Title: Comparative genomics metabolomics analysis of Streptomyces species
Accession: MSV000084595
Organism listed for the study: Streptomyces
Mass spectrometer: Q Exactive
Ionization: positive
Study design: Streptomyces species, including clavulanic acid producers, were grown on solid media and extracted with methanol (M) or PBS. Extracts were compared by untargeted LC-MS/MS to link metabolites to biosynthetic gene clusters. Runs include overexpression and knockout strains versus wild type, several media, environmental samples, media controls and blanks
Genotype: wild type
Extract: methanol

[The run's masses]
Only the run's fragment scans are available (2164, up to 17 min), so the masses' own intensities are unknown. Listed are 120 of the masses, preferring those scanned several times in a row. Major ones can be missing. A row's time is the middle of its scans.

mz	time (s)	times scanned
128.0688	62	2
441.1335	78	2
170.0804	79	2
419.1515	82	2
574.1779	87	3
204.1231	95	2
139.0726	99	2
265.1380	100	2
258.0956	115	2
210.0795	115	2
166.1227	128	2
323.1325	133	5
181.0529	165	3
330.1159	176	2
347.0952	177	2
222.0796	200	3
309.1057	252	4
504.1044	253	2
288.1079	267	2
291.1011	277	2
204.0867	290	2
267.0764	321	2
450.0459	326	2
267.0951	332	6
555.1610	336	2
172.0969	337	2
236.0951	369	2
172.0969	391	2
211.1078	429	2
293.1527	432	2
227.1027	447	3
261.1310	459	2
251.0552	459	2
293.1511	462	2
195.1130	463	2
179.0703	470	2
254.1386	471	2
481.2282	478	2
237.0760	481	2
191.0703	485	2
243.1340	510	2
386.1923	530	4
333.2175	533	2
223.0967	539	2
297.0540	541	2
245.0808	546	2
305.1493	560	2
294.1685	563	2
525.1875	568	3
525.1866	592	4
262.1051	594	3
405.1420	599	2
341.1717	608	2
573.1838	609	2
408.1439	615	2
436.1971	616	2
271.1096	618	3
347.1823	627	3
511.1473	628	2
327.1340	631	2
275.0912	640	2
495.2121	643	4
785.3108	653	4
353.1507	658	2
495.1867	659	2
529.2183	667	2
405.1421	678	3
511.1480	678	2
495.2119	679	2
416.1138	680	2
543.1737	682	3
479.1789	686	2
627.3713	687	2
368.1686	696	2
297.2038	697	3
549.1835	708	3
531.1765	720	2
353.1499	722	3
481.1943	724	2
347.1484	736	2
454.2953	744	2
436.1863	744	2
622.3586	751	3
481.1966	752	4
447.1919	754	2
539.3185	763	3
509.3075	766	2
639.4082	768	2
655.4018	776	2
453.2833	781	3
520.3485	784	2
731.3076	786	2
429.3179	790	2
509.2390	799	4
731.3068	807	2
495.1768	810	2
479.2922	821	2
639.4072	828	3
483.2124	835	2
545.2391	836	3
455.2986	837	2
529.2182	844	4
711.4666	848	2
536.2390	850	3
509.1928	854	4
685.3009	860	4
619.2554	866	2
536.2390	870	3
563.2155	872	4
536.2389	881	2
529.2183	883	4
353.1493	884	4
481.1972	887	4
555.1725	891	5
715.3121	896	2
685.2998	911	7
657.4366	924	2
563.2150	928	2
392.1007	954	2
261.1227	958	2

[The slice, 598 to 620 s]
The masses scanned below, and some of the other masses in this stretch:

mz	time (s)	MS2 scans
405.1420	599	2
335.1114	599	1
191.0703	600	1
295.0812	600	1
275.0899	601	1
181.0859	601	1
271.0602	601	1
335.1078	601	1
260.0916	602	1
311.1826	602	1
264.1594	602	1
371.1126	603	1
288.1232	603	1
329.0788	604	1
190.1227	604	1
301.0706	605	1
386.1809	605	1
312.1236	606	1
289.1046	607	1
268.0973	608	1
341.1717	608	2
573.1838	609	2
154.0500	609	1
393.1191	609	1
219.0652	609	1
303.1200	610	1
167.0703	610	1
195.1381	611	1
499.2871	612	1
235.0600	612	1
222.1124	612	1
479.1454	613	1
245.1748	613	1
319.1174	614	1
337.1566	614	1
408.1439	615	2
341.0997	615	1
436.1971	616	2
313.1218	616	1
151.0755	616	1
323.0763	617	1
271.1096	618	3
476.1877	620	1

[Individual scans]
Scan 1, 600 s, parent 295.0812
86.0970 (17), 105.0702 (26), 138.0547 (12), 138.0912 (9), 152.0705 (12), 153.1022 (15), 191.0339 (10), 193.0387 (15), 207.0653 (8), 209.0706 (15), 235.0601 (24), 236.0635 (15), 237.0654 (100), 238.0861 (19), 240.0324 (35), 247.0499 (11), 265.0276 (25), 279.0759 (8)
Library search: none. No formula scored well. Neutral losses: C2H4O2 to 235.0601. Small ions: 105.0702 C8H9+, 86.0970 C5H12N+. Often a marker: 86.0970 (leucine or isoleucine immonium); isomers are possible.

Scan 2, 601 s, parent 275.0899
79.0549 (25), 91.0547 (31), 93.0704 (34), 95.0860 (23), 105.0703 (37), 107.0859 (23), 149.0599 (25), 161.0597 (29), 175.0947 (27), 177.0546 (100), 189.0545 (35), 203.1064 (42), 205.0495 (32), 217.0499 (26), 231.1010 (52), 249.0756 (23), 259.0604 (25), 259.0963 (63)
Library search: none. No formula scored well. Neutral losses: CO2 to 231.1010. Small ions: 107.0859 C8H11+, 105.0703 C8H9+, 95.0860 C7H11+, 93.0704 C7H9+, 91.0547 C7H7+, 79.0549 C6H7+. Often a marker: 91.0547 (benzyl or tropylium); isomers are possible.

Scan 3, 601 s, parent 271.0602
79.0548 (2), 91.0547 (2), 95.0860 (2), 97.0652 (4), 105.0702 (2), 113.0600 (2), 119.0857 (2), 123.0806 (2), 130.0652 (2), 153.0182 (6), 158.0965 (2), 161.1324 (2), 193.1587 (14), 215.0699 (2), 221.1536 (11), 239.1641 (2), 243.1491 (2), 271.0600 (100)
Ion formula probably C15H11O5+.

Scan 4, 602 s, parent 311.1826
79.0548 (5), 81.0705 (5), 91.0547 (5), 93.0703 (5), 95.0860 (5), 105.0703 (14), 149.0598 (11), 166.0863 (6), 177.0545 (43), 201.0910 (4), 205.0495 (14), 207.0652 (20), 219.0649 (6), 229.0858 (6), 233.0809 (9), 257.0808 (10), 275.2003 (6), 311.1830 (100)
Ion formula probably C15H28NaO5+. Another ion of the same compound would help confirm this.

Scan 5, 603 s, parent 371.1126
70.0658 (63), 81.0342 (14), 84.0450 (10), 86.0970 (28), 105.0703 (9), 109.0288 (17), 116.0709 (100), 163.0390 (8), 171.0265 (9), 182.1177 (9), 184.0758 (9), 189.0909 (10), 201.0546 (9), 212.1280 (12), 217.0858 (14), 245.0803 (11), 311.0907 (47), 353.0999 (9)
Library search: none. No formula scored well. Small ions: 116.0709 C5H10NO2+, 109.0288 C6H5O2+, 105.0703 C8H9+, 86.0970 C5H12N+, 84.0450 C4H6NO+, 81.0342 C5H5O+.

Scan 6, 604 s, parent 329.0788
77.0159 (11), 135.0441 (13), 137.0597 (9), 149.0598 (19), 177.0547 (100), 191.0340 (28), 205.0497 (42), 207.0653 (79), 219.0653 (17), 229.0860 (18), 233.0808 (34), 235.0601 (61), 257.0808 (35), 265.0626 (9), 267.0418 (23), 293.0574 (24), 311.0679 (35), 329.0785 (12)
[M+H]+ of C15H17ClO6; a weak lead is Peyroisocoumarin A, COc1cc(O)c2c(=O)oc(CC(O)C(Cl)C(C)O)cc2c1 or something close to it. (p = 0.52). Likely class: Isocoumarins and derivatives.
Annotated peaks: 329.0785: C15H18ClO6+ precursor | 293.0574: C15H14ClO4+ loss of 2 H2O | 267.0418: C13H12ClO4+ loss of C2H6O2 | 265.0626: C14H14ClO3+ loss of CH2O2 + H2O | 257.0808: C15H13O4+ | 235.0601: C12H11O5+ loss of C3H7ClO | 233.0808: C13H13O4+ loss of C2H5ClO2 | 229.0860: C14H13O3+ | 219.0653: C12H11O4+ | 207.0653: C11H11O4+ | 205.0497: C11H9O4+ | 191.0340: C10H7O4+ | 177.0547: C10H9O3+ | 149.0598: C9H9O2+ | 137.0597: C8H9O2+ | 135.0441: C8H7O2+ | 77.0159: C3H6Cl+
Chance of each structure for C15H17ClO6 [M+H]+: 0.41 Peyroisocoumarin A, COc1cc(O)c2c(=O)oc(CC(O)C(Cl)C(C)O)cc2c1 | 0.03 COc1cc(O)c2c(=O)oc(CC(O)CC(O)CCl)cc2c1 (in silico) | 0.56 not listed

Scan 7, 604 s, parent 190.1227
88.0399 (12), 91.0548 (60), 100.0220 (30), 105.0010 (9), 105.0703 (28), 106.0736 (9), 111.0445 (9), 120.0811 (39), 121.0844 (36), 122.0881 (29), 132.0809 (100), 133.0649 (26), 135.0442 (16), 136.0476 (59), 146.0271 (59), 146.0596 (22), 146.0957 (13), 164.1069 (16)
Likely formula C12H15NO ([M+H]+, ion C12H16NO+). (p = 0.78).
Annotated peaks: 164.1069: C10H14NO+ loss of C2H2 | 146.0596: C9H8NO+ loss of C3H8 | 133.0649: C9H9O+ loss of C3H7N | 132.0809: C9H10N+ loss of C3H6O | 120.0811: C8H10N+ loss of C4H6O | 105.0703: C8H9+ loss of C4H7NO | 91.0548: C7H7+ loss of C5H9NO

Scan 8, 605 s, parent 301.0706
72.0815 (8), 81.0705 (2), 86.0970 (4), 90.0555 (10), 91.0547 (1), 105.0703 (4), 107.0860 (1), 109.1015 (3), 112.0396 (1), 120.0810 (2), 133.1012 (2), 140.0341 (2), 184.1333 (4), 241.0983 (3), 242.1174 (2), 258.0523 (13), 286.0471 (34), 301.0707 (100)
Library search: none. No formula scored well. Small ions: 140.0341 C6H6NO3+, 120.0810 C8H10N+, 105.0703 C8H9+, 90.0555 C3H8NO2+, 86.0970 C5H12N+, 81.0705 C6H9+.

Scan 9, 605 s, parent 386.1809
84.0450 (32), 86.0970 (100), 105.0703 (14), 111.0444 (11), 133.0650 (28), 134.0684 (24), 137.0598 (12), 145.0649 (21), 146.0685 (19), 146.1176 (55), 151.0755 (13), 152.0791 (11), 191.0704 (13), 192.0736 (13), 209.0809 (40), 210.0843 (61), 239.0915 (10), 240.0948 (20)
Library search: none. No formula scored well. Small ions: 146.1176 C7H16NO2+, 145.0649 C10H9O+, 111.0444 C6H7O2+, 105.0703 C8H9+, 86.0970 C5H12N+, 84.0450 C4H6NO+. Often a marker: 84.0450 (glutamate or glutamine fragment); isomers are possible.

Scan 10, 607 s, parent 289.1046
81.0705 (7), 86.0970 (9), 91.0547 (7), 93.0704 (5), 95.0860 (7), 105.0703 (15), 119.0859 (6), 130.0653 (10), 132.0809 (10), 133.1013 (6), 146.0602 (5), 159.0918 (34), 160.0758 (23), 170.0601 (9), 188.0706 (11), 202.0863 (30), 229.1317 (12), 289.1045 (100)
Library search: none. No formula scored well. Small ions: 160.0758 C10H10NO+, 159.0918 C10H11N2+, 146.0602 C9H8NO+, 133.1013 C10H13+, 132.0809 C9H10N+, 130.0653 C9H8N+, 119.0859 C9H11+, 105.0703 C8H9+, 95.0860 C7H11+, 93.0704 C7H9+, 91.0547 C7H7+, 86.0970 C5H12N+, 81.0705 C6H9+. Often a marker: 159.0918 (tryptophan immonium), 130.0653 (indole methylene), 91.0547 (benzyl or tropylium); isomers are possible.

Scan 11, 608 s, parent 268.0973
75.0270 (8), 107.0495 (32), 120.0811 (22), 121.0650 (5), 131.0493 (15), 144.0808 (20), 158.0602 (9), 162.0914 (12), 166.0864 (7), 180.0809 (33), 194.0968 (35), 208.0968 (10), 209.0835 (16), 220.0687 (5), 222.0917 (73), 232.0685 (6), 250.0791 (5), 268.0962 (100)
Likely formula C16H13NO3 ([M+H]+, ion C16H14NO3+). (p = 0.79).
Annotated peaks: 268.0962: C16H14NO3+ precursor | 222.0917: C15H12NO+ loss of CH2O2 | 209.0835: C14H11NO+• | 194.0968: C14H12N+ loss of C2H2O3 | 180.0809: C13H10N+ loss of C3H4O3 | 158.0602: C10H8NO+ | 144.0808: C10H10N+ | 131.0493: C9H7O+ | 121.0650: C8H9O+ | 120.0811: C8H10N+ | 107.0495: C7H7O+

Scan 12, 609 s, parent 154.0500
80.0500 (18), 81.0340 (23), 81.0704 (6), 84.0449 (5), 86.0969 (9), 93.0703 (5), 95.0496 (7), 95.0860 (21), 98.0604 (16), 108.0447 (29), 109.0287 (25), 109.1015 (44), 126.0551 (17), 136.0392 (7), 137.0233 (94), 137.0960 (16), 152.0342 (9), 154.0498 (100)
Composition C7H8NO3+; not identified further. (p = 1.00).
Annotated peaks: 154.0498: C7H8NO3+ precursor | 137.0233: C7H5O3+ loss of NH3 | 136.0392: C7H6NO2+ loss of H2O | 126.0551: C6H8NO2+ loss of CO | 109.0287: C6H5O2+ loss of CH3NO | 108.0447: C6H6NO+ loss of CH2O2 | 98.0604: C5H8NO+ loss of C2O2 | 95.0496: C6H7O+ loss of CHNO2 | 84.0449: C4H6NO+ loss of C3H2O2 | 81.0340: C5H5O+ loss of C2H3NO2 | 80.0500: C5H6N+ loss of C2H2O3

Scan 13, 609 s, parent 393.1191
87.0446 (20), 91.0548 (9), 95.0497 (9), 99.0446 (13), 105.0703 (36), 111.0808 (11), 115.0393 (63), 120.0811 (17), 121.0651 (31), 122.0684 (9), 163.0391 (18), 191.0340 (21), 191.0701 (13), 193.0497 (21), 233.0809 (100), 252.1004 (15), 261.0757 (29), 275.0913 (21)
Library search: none. Tentative formulas, best first: C20H17N4O5+, score 0.35. Neutral losses: C2H8NO4P to 252.1004. Small ions: 121.0651 C8H9O+, 120.0811 C8H10N+, 115.0393 C5H7O3+, 111.0808 C7H11O+, 105.0703 C8H9+, 99.0446 C5H7O2+, 95.0497 C6H7O+, 91.0548 C7H7+, 87.0446 C4H7O2+. Often a marker: 120.0811 (phenylalanine immonium); isomers are possible.

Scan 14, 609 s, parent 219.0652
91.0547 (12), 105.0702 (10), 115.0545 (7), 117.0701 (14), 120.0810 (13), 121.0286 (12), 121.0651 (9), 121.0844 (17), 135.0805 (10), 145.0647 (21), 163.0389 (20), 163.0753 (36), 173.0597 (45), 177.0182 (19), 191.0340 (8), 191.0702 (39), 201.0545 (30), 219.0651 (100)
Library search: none. No formula scored well. Neutral losses: H2O to 201.0545, CO to 191.0702, CH2O2 to 173.0597, C2H2O3 to 145.0647. Small ions: 145.0647 C10H9O+, 121.0651 C8H9O+, 117.0701 C9H9+, 115.0545 C9H7+, 105.0702 C8H9+, 91.0547 C7H7+. Often a marker: 91.0547 (benzyl or tropylium); isomers are possible.

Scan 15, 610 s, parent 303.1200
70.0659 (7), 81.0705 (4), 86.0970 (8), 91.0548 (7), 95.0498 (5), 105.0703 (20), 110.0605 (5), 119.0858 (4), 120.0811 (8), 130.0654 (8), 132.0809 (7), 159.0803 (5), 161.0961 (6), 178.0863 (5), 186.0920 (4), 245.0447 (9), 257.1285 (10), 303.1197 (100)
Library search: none. No formula scored well. Small ions: 161.0961 C11H13O+, 132.0809 C9H10N+, 130.0654 C9H8N+, 120.0811 C8H10N+, 119.0858 C9H11+, 110.0605 C6H8NO+, 105.0703 C8H9+, 95.0498 C6H7O+, 91.0548 C7H7+, 86.0970 C5H12N+, 81.0705 C6H9+. Often a marker: 130.0654 (indole methylene), 120.0811 (phenylalanine immonium), 91.0548 (benzyl or tropylium); isomers are possible.

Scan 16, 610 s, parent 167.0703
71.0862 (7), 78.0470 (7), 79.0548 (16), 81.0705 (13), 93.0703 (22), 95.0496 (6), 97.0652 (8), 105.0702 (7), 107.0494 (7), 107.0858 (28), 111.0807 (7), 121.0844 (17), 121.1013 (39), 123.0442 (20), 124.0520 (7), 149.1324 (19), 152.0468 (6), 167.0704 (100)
Likely formula C9H10O3 ([M+H]+, ion C9H11O3+). (p = 0.82).
Annotated peaks: 167.0704: C9H11O3+ precursor | 152.0468: C8H8O3+• | 124.0520: C7H8O2+• | 123.0442: C7H7O2+ loss of C2H4O | 111.0807: C7H11O+ loss of C2O2 | 107.0494: C7H7O+ loss of C2H4O2 | 105.0702: C8H9+ loss of CH2O3 | 97.0652: C6H9O+ loss of C3H2O2 | 95.0496: C6H7O+ loss of C3H4O2 | 93.0703: C7H9+ loss of C2H2O3 | 81.0705: C6H9+ loss of C3H2O3 | 79.0548: C6H7+ loss of C3H4O3 | 78.0470: C6H6+•

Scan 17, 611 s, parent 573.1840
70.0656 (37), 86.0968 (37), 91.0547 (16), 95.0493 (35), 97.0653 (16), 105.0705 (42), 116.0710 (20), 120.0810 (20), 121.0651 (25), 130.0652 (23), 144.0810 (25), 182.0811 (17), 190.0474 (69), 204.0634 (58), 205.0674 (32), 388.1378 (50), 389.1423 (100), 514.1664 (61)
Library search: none. No formula scored well. Small ions: 144.0810 C10H10N+, 130.0652 C9H8N+, 121.0651 C8H9O+, 120.0810 C8H10N+, 116.0710 C5H10NO2+, 105.0705 C8H9+, 97.0653 C6H9O+, 95.0493 C6H7O+, 91.0547 C7H7+, 86.0968 C5H12N+, 70.0656 C4H8N+. Often a marker: 130.0652 (indole methylene), 120.0810 (phenylalanine immonium), 91.0547 (benzyl or tropylium); isomers are possible.

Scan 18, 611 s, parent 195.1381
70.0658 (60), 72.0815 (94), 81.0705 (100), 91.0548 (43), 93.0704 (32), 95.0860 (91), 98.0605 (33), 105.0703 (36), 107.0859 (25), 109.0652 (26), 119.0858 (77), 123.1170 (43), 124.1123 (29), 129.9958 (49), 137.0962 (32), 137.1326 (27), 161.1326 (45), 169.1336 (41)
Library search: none. No formula scored well. Small ions: 161.1326 C12H17+, 137.1326 C10H17+, 137.0962 C9H13O+, 124.1123 C8H14N+, 123.1170 C9H15+, 119.0858 C9H11+, 109.0652 C7H9O+, 107.0859 C8H11+, 105.0703 C8H9+, 95.0860 C7H11+, 93.0704 C7H9+, 91.0548 C7H7+, 81.0705 C6H9+. Often a marker: 91.0548 (benzyl or tropylium); isomers are possible.

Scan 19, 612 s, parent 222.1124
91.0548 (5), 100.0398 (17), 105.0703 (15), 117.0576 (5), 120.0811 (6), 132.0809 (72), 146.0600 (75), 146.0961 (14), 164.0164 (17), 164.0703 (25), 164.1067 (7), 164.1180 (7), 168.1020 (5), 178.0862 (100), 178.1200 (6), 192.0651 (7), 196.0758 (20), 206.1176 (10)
Likely formula C12H15NO3 ([M+H]+, ion C12H16NO3+). (p = 0.79).
Annotated peaks: 192.0651: C10H10NO3+ loss of C2H6 | 178.0862: C10H12NO2+ loss of C2H4O | 168.1020: C9H14NO2+ loss of C3H2O | 164.1067: C10H14NO+ loss of C2H2O2 | 164.0703: C9H10NO2+ loss of C3H6O | 146.0961: C10H12N+ loss of C2H4O3 | 146.0600: C9H8NO+ loss of C3H8O2 | 132.0809: C9H10N+ loss of C3H6O3 | 120.0811: C8H10N+ | 105.0703: C8H9+ | 100.0398: C4H6NO2+ | 91.0548: C7H7+

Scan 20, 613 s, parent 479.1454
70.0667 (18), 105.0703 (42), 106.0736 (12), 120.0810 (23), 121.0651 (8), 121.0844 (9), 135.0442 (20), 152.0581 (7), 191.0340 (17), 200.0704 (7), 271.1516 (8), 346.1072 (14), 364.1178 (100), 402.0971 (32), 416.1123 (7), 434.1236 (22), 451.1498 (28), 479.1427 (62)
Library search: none. No formula scored well. Small ions: 121.0651 C8H9O+, 120.0810 C8H10N+, 105.0703 C8H9+. Often a marker: 120.0810 (phenylalanine immonium); isomers are possible.

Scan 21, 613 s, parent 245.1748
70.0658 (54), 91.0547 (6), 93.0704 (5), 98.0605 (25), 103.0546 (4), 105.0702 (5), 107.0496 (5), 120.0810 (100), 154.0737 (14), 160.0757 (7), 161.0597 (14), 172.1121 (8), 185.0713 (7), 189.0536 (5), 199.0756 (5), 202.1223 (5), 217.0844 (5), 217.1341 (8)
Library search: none. No formula scored well. Small ions: 172.1121 C12H14N+, 120.0810 C8H10N+. Often a marker: 120.0810 (phenylalanine immonium); isomers are possible.

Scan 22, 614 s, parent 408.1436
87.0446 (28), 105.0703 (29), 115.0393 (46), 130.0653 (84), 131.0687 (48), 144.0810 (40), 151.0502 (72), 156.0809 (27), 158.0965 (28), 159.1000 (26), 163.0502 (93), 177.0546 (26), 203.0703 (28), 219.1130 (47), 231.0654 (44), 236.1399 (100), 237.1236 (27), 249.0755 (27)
Ion formula probably C23H22NO6+. This scan alone may not settle the call. (p = 0.76).
Annotated peaks: 249.0755: C13H13O5+ | 231.0654: C13H11O4+ | 203.0703: C12H11O3+ | 177.0546: C10H9O3+ | 158.0965: C11H12N+ | 156.0809: C11H10N+ | 144.0810: C10H10N+ | 130.0653: C9H8N+ | 115.0393: C5H7O3+ | 105.0703: C8H9+ | 87.0446: C4H7O2+

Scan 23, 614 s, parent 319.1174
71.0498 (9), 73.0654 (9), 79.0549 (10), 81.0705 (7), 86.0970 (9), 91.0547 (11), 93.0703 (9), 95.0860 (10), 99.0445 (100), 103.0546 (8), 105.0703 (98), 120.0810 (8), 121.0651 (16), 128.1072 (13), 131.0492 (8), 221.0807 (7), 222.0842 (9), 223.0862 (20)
Likely formula C17H18O6 ([M+H]+, ion C17H19O6+). (p = 0.74).
Annotated peaks: 221.0807: C12H13O4+ loss of C5H6O2 | 131.0492: C9H7O+ | 121.0651: C8H9O+ | 105.0703: C8H9+ | 103.0546: C8H7+ | 99.0445: C5H7O2+ | 95.0860: C7H11+ | 93.0703: C7H9+ | 91.0547: C7H7+ | 81.0705: C6H9+ | 79.0549: C6H7+ | 73.0654: C4H9O+ | 71.0498: C4H7O+

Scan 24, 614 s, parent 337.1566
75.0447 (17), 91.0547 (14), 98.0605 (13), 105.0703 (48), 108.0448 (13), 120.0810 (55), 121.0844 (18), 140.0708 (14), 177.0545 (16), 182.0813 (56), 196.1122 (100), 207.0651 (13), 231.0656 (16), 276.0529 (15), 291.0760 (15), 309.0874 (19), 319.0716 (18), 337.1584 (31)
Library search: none. No formula scored well. Small ions: 140.0708 C7H10NO2+, 120.0810 C8H10N+, 108.0448 C6H6NO+, 105.0703 C8H9+, 98.0605 C5H8NO+, 91.0547 C7H7+, 75.0447 C3H7O2+. Often a marker: 120.0810 (phenylalanine immonium); isomers are possible.

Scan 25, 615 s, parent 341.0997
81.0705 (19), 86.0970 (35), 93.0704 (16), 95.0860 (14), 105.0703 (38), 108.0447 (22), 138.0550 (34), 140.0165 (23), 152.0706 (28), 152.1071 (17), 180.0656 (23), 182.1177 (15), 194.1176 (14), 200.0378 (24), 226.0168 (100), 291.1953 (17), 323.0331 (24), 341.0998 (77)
Appears at about the same time as scan 23, and together they fit one molecule, C17H18O6, as [M+H]+ there and [M+Na]+ here. Without that clue: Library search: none. No formula scored well. Small ions: 152.1071 C9H14NO+, 152.0706 C8H10NO2+, 138.0550 C7H8NO2+, 108.0447 C6H6NO+, 105.0703 C8H9+, 95.0860 C7H11+, 93.0704 C7H9+, 86.0970 C5H12N+, 81.0705 C6H9+. Often a marker: 86.0970 (leucine or isoleucine immonium); isomers are possible.

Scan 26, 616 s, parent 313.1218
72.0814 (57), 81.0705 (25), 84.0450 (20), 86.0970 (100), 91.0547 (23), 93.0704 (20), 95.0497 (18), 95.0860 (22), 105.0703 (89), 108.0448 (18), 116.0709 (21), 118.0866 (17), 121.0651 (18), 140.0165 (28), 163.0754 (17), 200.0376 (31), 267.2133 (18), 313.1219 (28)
Ion formula probably C14H21N2O4S+. (p = 0.58).
Annotated peaks: 313.1219: C14H21N2O4S+ precursor | 200.0376: C8H10NO3S+ | 163.0754: C10H11O2+ | 140.0165: C6H6NOS+ | 121.0651: C8H9O+ | 118.0866: C5H12NO2+ | 116.0709: C5H10NO2+ | 108.0448: C6H6NO+ | 105.0703: C8H9+ | 95.0860: C7H11+ | 95.0497: C6H7O+ | 93.0704: C7H9+ | 91.0547: C7H7+ | 86.0970: C5H12N+ | 84.0450: C4H6NO+ | 81.0705: C6H9+ | 72.0814: C4H10N+

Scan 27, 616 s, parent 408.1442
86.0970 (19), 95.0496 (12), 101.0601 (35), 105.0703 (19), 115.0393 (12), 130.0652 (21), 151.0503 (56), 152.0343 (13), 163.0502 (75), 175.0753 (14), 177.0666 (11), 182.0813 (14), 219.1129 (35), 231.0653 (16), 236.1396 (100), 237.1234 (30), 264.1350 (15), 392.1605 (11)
Ion formula probably C23H22NO6+. This scan alone may not settle the call.

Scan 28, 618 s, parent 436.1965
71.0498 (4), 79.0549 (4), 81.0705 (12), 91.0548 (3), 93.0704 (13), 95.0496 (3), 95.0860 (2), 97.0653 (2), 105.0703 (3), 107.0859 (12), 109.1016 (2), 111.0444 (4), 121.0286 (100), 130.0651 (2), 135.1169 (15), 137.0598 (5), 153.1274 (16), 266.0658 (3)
Composition C22H30NO8+; not identified further. (p = 0.95). Likely class: Carboxylic acids and derivatives.
Annotated peaks: 153.1274: C10H17O+ | 137.0598: C8H9O2+ | 135.1169: C10H15+ | 121.0286: C7H5O2+ | 107.0859: C8H11+ | 93.0704: C7H9+ | 81.0705: C6H9+ | 79.0549: C6H7+

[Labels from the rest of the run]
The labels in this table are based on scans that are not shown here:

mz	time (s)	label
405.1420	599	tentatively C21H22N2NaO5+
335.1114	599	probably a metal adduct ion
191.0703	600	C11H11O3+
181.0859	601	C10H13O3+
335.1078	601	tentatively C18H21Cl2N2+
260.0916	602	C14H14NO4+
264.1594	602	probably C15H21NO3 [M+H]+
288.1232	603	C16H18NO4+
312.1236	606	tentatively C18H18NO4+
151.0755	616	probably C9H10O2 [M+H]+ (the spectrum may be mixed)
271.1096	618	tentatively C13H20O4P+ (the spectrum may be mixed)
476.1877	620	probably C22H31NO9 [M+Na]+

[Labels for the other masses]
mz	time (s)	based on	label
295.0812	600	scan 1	not assigned
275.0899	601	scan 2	not assigned
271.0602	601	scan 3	tentatively C15H11O5+
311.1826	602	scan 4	tentatively C15H28NaO5+
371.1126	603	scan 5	not assigned
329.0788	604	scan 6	tentatively Peyroisocoumarin A or an isomer, C15H17ClO6 [M+H]+
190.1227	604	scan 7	probably C12H15NO [M+H]+
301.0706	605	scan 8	not assigned
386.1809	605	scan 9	not assigned
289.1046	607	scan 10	not assigned
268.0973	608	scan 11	probably C16H13NO3 [M+H]+
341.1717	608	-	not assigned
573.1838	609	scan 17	not assigned
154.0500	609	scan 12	C7H8NO3+
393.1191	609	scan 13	not assigned
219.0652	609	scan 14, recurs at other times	not assigned (perhaps background, or a peak's tail)
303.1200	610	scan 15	not assigned
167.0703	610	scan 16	probably C9H10O3 [M+H]+
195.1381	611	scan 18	not assigned
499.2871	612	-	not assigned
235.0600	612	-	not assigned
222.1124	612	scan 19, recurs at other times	probably C12H15NO3 [M+H]+ (perhaps background, or a peak's tail)
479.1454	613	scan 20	not assigned
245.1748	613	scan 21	not assigned
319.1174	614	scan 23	probably C17H18O6 [M+H]+
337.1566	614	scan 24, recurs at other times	not assigned (perhaps background, or a peak's tail)
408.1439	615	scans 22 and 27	tentatively C23H22NO6+
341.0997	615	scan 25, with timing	probably [M+Na]+ of the molecule that gives 319.1174 (C17H18O6)
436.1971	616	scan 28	C22H30NO8+
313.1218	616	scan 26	tentatively C14H21N2O4S+
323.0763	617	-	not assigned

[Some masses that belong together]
- At 614 s, 2 masses probably come from one molecule, C17H18O6: 319.1174 [M+H]+ and 341.0997 [M+Na]+.